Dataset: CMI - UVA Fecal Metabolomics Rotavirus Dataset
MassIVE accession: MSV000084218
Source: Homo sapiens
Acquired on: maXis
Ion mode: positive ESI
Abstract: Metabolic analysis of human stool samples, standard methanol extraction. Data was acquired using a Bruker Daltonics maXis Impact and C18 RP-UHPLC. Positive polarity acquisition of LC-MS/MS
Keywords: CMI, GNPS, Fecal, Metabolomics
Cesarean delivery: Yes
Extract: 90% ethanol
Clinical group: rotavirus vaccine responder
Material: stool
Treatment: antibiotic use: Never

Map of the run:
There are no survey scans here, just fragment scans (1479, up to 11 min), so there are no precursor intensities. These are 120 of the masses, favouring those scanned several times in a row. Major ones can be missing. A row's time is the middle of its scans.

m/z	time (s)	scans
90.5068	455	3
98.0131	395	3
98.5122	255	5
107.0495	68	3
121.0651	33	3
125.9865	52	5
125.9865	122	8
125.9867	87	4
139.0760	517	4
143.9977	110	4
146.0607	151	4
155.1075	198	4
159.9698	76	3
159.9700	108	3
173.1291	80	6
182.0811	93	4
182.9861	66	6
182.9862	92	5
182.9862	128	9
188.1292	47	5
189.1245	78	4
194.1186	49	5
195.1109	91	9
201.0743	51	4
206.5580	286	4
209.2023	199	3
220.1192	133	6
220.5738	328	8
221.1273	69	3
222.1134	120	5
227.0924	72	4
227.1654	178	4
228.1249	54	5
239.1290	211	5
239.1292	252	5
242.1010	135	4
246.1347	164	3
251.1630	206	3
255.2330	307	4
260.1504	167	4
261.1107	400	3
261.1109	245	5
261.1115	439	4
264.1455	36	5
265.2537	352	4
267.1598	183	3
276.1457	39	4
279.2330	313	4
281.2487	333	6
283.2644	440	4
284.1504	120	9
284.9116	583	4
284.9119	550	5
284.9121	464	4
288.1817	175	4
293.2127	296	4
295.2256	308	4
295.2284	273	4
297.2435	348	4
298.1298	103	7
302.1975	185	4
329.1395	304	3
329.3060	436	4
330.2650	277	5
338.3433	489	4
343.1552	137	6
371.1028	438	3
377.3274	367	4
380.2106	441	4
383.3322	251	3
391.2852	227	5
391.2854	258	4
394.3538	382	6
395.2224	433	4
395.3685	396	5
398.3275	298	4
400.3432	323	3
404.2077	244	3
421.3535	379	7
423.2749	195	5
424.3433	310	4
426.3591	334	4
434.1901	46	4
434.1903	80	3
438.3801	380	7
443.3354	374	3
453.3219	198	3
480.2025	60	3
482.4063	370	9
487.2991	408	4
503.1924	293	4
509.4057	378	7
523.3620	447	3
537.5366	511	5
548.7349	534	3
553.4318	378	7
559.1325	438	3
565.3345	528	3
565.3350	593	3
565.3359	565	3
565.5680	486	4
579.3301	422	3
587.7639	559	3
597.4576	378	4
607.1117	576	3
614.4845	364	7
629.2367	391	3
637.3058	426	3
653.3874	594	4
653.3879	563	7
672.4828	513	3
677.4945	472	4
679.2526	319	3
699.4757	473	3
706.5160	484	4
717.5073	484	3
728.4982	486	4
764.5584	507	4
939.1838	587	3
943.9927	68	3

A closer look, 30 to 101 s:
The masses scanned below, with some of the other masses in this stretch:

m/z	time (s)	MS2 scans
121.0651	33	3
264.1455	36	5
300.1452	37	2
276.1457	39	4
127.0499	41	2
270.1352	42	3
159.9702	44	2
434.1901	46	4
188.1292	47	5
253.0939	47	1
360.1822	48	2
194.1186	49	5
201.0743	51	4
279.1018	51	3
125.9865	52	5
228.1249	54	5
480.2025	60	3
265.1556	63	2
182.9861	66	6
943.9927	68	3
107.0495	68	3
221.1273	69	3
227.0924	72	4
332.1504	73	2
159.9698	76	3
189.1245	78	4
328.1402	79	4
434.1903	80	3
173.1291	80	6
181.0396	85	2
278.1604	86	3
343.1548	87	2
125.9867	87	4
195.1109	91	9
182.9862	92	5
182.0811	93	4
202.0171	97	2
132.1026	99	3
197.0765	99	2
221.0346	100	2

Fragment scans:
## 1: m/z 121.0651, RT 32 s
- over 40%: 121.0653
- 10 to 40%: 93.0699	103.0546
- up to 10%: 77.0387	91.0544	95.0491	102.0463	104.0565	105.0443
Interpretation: Composition C8H9O+; not identified further.
Peaks:
- 77.0387 C6H5+
- 91.0544 C7H7+
- 93.0699 C7H9+
- 95.0491 C6H7O+
- 103.0546 C8H7+
- 121.0653 precursor

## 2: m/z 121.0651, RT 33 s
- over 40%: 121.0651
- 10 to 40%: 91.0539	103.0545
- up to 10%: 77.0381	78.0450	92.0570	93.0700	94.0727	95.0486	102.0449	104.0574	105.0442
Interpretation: Composition C8H9O+; not identified further.
Peaks:
- 77.0381 C6H5+
- 91.0539 C7H7+
- 93.0700 C7H9+
- 95.0486 C6H7O+
- 103.0545 C8H7+
- 121.0651 precursor

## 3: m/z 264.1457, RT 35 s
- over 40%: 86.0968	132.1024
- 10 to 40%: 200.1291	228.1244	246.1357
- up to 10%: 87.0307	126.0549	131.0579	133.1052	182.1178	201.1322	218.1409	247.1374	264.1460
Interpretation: C11H22NO6+; most likely C11H21NO6 as [M+H]+. No structure assigned.
Peaks:
- 86.0968 C5H12N+
- 132.1024 C6H14NO2+
- 200.1291 C10H18NO3+
- 228.1244 C11H18NO4+
- 264.1460 precursor
Ranked candidates for C11H21NO6 [M+H]+:
- CC(C)CC(NCC(=O)C(O)C(O)CO)C(=O)O (8%)
- CC(C)CC(NC1OC(CO)C(O)C1O)C(=O)O (in silico) (3%)
- CC(C)CC(NC(=O)CC(O)C(O)CO)C(=O)O (in silico) (3%)
- not listed (86%)

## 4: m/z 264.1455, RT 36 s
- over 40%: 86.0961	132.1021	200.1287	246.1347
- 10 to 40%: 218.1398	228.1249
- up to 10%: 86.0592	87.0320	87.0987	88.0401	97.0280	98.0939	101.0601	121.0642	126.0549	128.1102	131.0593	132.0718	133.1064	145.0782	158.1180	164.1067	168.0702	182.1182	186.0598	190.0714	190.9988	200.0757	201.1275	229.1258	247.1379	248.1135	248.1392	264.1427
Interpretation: C11H22NO6+; most likely C11H21NO6 as [M+H]+. No structure assigned.
Peaks:
- 86.0961 C5H12N+
- 88.0401 C3H6NO2+
- 101.0601 C5H9O2+
- 126.0549 C6H8NO2+
- 132.1021 C6H14NO2+
- 182.1182 C10H16NO2+
- 200.1287 C10H18NO3+
- 218.1398 C10H20NO4+
- 246.1347 C11H20NO5+
- 264.1427 precursor
Ranked candidates for C11H21NO6 [M+H]+:
- CC(C)CC(NCC(=O)C(O)C(O)CO)C(=O)O (8%)
- CC(C)CC(NC1OC(CO)C(O)C1O)C(=O)O (in silico) (3%)
- CC(C)CC(NC(=O)CC(O)C(O)CO)C(=O)O (in silico) (3%)
- not listed (86%)

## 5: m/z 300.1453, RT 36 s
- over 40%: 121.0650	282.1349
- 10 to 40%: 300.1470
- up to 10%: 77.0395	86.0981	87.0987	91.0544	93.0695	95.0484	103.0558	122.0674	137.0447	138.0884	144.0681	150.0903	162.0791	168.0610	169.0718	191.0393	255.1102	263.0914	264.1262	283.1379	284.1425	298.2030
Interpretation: C14H22NO6+; most likely C14H21NO6 as [M+H]+. No structure assigned.
Peaks:
- 93.0695 C7H9+
- 121.0650 C8H9O+
- 282.1349 C14H20NO5+
- 300.1470 precursor
Ranked candidates for C14H21NO6 [M+H]+:
- Oc1ccc(CCNCC2(O)OCC(O)C(O)C2O)cc1 (in silico) (6%)
- OCC1OC(O)(CNCCc2ccc(O)cc2)C(O)C1O (in silico) (5%)
- not listed (89%)

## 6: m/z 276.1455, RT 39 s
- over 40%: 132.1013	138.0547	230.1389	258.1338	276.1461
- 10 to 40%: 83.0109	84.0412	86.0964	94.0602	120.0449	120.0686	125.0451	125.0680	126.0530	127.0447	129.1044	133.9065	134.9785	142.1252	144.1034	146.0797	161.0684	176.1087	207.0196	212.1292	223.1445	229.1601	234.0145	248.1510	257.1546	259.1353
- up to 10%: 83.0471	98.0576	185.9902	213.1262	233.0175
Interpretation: Composition C12H22NO6+; not identified further.
Peaks:
- 86.0964 C5H12N+
- 120.0449 C7H6NO+
- 125.0451 C3H9O5+
- 138.0547 C7H8NO2+
- 144.1034 C7H14NO2+
- 212.1292 C11H18NO3+
- 230.1389 C11H20NO4+
- 248.1510 C11H22NO5+
- 258.1338 C12H20NO5+
- 276.1461 precursor

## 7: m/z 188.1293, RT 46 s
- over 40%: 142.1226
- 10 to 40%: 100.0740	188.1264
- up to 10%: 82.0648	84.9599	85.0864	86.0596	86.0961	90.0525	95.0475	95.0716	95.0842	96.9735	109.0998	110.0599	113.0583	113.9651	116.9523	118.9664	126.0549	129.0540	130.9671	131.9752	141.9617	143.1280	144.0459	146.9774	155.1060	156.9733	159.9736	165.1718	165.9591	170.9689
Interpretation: C9H18NO3+; most likely C9H17NO3 as [M+H]+. No structure assigned.
Peaks:
- 86.0596 C4H8NO+
- 142.1226 C8H16NO+

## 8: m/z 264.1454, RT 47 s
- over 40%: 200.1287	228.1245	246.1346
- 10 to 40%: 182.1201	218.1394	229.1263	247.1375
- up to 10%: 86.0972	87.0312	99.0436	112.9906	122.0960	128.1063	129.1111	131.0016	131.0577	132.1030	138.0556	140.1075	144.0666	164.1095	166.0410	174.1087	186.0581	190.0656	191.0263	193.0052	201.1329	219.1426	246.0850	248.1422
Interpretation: C11H22NO6+; most likely C11H21NO6 as [M+H]+. No structure assigned. Class: Carboxylic acids and derivatives.
Peaks:
- 86.0972 C5H12N+
- 99.0436 C5H7O2+
- 132.1030 C6H14NO2+
- 200.1287 C10H18NO3+
- 218.1394 C10H20NO4+
- 228.1245 C11H18NO4+
- 246.1346 C11H20NO5+
Ranked candidates for C11H21NO6 [M+H]+:
- CC(C)CC(NCC(=O)C(O)C(O)CO)C(=O)O (19%)
- CC(C)CC(NCC1(O)OCC(O)C1O)C(=O)O (in silico) (6%)
- not listed (75%)

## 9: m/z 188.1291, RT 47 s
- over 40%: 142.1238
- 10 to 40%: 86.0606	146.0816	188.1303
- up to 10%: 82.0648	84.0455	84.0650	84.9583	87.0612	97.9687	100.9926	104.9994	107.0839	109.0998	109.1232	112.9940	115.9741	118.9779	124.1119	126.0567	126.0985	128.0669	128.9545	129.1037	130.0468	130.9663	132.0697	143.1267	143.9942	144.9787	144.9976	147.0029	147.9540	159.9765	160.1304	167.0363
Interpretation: C9H18NO3+; most likely C9H17NO3 as [M+H]+. No structure assigned. Class: Carboxylic acids and derivatives.
Peaks:
- 82.0648 C5H8N+
- 86.0606 C4H8NO+
- 142.1238 C8H16NO+
- 146.0816 C6H12NO3+
- 188.1303 precursor

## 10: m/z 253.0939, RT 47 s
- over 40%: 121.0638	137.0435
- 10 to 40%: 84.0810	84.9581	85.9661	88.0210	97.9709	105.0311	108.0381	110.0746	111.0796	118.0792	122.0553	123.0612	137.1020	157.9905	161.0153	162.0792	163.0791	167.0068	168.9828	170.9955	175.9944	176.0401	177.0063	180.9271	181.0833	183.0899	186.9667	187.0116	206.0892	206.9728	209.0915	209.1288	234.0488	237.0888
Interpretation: Composition C10H13N4O4+; not identified further. This scan alone may not settle the call.

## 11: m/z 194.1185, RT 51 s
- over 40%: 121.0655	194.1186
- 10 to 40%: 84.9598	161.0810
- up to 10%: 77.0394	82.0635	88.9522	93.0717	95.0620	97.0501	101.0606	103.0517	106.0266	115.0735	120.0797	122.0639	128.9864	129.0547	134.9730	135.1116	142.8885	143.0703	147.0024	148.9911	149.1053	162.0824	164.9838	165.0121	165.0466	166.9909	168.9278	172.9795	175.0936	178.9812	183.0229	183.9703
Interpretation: Composition C11H16NO2+; not identified further.
Peaks:
- 121.0655 C8H9O+
- 194.1186 precursor

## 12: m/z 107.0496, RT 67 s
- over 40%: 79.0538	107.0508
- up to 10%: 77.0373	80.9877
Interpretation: Composition C7H7O+; not identified further.
Peaks:
- 79.0538 C6H7+
- 107.0508 precursor

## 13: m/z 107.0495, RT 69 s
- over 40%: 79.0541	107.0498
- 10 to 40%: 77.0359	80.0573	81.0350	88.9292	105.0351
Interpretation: Composition C7H7O+; not identified further. This scan alone may not settle the call.
Peaks:
- 79.0541 C6H7+
- 107.0498 precursor

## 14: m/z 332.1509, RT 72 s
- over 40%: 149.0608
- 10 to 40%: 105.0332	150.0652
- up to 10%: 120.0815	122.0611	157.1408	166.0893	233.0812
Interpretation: C18H18O5, seen as [M+NH4]+; assigned to Diethylene glycol dibenzoate, O=C(OCCOCCOC(=O)c1ccccc1)c1ccccc1.
Peaks:
- 105.0332 C7H5O+ benzoyl
- 149.0608 C9H9O2+
- 233.0812 C13H13O4+
Ranked candidates for C18H18O5 [M+NH4]+:
- Diethylene glycol dibenzoate, O=C(OCCOCCOC(=O)c1ccccc1)c1ccccc1 (94%)
- not listed (6%)

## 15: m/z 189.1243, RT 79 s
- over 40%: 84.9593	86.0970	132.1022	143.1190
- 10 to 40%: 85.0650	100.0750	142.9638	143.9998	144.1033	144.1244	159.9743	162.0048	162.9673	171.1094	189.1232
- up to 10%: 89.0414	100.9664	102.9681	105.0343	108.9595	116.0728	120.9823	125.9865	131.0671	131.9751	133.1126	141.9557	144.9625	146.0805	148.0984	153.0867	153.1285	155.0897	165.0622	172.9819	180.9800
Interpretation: C8H17N2O3+; most likely C8H16N2O3 as [M+H]+. No structure assigned.
Peaks:
- 85.0650 C5H9O+
- 86.0970 C5H12N+
- 132.1022 C6H14NO2+
- 143.1190 C7H15N2O+
- 144.1033 C7H14NO2+
- 189.1232 precursor
Ranked candidates for C8H16N2O3 [M+H]+:
- Gly-Leu, CC(C)CC(NC(=O)CN)C(=O)O (38%)
- Gly-Ile, CCC(C)C(NC(=O)CN)C(=O)O (12%)
- H-Gly-NLE-OH, CCCCC(NC(=O)CN)C(=O)O (3%)
- not listed (47%)

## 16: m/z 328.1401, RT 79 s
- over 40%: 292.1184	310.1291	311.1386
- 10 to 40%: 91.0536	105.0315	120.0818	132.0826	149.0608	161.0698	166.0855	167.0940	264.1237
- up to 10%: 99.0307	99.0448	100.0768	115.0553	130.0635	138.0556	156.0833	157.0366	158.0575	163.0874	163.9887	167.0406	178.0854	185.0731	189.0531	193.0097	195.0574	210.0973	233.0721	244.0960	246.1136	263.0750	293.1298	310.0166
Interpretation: C15H22NO7+; most likely C15H21NO7 as [M+H]+. No structure assigned.
Peaks:
- 91.0536 C7H7+
- 99.0448 C5H7O2+
- 100.0768 C5H10NO+
- 115.0553 C9H7+
- 120.0818 C8H10N+
- 138.0556 C7H8NO2+
- 149.0608 C9H9O2+
- 167.0940 C9H13NO2+•
- 210.0973 C7H16NO6+
- 246.1136 C14H16NO3+
- 264.1237 C14H18NO4+
- 292.1184 C15H18NO5+
- 310.1291 C15H20NO6+
Ranked candidates for C15H21NO7 [M+H]+:
- O=CC(NC(Cc1ccccc1)C(=O)O)C(O)C(O)C(O)CO (14%)
- NC(Cc1ccccc1)C(=O)OC(C=O)C(O)C(O)C(O)CO (4%)
- not listed (82%)

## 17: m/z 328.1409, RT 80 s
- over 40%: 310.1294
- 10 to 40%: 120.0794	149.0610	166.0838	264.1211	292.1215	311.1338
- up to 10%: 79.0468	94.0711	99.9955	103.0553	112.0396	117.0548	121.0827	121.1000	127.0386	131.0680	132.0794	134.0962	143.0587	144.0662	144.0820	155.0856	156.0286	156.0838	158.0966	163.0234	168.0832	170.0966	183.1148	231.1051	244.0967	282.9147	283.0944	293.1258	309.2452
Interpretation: Composition C15H22NO7+; not identified further.
Peaks:
- 103.0553 C8H7+
- 112.0396 C5H6NO2+
- 117.0548 C5H9O3+
- 127.0386 C6H7O3+
- 134.0962 C9H12N+
- 144.0662 C6H10NO3+
- 144.0820 C10H10N+
- 149.0610 C9H9O2+
- 155.0856 C12H11+
- 158.0966 C11H12N+
- 163.0234 C5H7O6+
- 170.0966 C12H12N+
- 244.0967 C14H14NO3+
- 310.1294 C15H20NO6+

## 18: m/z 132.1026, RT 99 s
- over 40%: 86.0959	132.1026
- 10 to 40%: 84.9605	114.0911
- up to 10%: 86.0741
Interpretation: C6H14NO2+; most likely C6H13NO2 as [M+H]+. No structure assigned.
Peaks:
- 86.0959 C5H12N+
- 114.0911 C6H12NO+
- 132.1026 precursor
Ranked candidates for C6H13NO2 [M+H]+:
- Leucine, CC(C)CC(N)C(=O)O (10%)
- not listed (90%)

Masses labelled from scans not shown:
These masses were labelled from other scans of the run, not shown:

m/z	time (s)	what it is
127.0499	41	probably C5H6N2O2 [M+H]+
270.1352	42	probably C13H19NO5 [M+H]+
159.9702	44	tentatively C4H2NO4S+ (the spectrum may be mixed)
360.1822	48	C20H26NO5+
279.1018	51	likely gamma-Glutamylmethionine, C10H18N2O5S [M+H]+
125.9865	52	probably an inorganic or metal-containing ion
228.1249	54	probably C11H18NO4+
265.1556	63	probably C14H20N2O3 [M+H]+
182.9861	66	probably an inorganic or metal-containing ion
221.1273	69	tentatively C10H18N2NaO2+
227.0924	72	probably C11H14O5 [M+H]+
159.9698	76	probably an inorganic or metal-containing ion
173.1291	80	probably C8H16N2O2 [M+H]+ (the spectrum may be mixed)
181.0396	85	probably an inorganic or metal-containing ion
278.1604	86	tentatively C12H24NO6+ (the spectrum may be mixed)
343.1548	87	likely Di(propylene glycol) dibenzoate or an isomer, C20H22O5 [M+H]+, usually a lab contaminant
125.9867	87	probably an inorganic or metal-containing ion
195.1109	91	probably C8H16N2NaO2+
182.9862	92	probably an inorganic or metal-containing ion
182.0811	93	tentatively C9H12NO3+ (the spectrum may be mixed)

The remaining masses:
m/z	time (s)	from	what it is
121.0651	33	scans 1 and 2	C8H9O+
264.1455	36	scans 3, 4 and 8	probably C11H21NO6 [M+H]+
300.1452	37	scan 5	probably C14H21NO6 [M+H]+
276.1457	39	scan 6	C12H22NO6+
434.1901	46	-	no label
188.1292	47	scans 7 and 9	probably C9H17NO3 [M+H]+
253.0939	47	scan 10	probably C10H13N4O4+
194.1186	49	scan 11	C11H16NO2+
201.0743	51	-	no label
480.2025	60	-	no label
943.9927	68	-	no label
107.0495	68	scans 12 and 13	C7H7O+
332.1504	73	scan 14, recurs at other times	Diethylene glycol dibenzoate, C18H18O5 [M+NH4]+, usually a lab contaminant (perhaps background, or a peak's tail)
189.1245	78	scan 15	probably C8H16N2O3 [M+H]+
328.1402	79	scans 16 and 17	probably C15H21NO7 [M+H]+
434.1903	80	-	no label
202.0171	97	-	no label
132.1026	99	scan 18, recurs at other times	probably C6H13NO2 [M+H]+ (perhaps background, or a peak's tail)
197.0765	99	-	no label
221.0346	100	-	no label